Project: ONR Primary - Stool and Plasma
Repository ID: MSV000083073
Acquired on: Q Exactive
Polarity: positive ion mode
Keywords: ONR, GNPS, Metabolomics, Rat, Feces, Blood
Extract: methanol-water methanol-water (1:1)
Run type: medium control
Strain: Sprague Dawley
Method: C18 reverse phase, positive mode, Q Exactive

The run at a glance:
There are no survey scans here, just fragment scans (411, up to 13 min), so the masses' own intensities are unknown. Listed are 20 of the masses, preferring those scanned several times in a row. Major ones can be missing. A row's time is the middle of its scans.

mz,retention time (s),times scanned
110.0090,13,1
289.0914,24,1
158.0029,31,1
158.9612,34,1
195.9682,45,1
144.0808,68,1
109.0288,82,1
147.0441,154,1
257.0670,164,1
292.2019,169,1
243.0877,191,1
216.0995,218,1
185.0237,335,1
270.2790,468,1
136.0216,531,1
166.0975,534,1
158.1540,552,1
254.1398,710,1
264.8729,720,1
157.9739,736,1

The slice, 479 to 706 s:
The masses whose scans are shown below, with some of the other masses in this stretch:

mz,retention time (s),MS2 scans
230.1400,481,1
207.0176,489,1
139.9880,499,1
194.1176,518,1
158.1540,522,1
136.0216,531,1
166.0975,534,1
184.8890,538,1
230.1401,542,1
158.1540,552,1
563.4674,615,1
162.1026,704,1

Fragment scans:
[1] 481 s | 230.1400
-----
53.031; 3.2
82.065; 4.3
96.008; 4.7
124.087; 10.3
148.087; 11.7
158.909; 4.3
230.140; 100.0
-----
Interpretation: Ion formula C12H16N5+; adduct and structure open. Confidence 0.91.
Fragment ions:
230.140 precursor
148.087 C8H10N3+ (loss of C4H6N2)
124.087 C6H10N3+ (loss of C6H6N2)
82.065 C5H8N+ (loss of C7H8N4)

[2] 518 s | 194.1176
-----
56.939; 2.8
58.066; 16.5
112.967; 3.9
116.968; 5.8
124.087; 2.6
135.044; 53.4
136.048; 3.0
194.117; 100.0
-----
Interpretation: Ion formula C11H16NO2+; adduct and structure open. Confidence 0.99.
Ranked candidates:
(3-carboxyphenyl)methyl-trimethylazanium, C[N+](C)(C)Cc1cccc(C(=O)O)c1 as [M]+ (23%)
(4-carboxyphenyl)methyl-trimethylazanium, C[N+](C)(C)Cc1ccc(C(=O)O)cc1 as [M]+ (21%)
1,3-Benzodioxolylbutanamine, CCC(N)Cc1ccc2c(c1)OCO2 as [M+H]+ (5%)
none of these (51%)
Fragment ions:
194.117 precursor
135.044 C8H7O2+ (loss of C3H9N)
58.066 C3H8N+ (loss of C8H8O2)

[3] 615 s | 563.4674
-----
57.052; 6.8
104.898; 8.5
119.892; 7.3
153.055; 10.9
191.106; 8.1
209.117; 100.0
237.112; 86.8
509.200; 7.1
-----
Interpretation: Likely formula C35H62O5 ([M+H]+, ion C35H63O5+). Confidence 0.94.
Fragment ions:
237.112 C13H17O4+
209.117 C12H17O3+
153.055 C8H9O3+

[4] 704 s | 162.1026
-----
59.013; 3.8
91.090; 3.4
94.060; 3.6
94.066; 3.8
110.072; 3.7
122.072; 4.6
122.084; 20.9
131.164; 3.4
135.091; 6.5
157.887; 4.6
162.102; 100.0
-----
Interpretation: Ion formula C9H12N3+; adduct and structure open. Confidence 0.99.
Fragment ions:
162.102 precursor
135.091 C8H11N2+ (loss of HCN)
122.084 C7H10N2+•
122.072 C6H8N3+ (loss of C3H4)
110.072 C5H8N3+ (loss of C4H4)
94.066 C6H8N+ (loss of C3H4N2)

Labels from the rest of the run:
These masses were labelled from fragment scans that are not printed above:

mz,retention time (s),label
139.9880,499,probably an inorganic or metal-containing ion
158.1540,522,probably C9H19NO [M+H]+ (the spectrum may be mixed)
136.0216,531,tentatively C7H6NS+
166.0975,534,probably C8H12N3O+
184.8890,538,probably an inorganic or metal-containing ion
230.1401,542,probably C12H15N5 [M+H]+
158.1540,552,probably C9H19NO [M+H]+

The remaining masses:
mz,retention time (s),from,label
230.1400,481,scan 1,C12H16N5+
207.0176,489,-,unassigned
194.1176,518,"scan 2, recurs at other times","C11H16NO2+ (perhaps background, or a peak's tail)"
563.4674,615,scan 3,probably C35H62O5 [M+H]+
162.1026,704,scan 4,C9H12N3+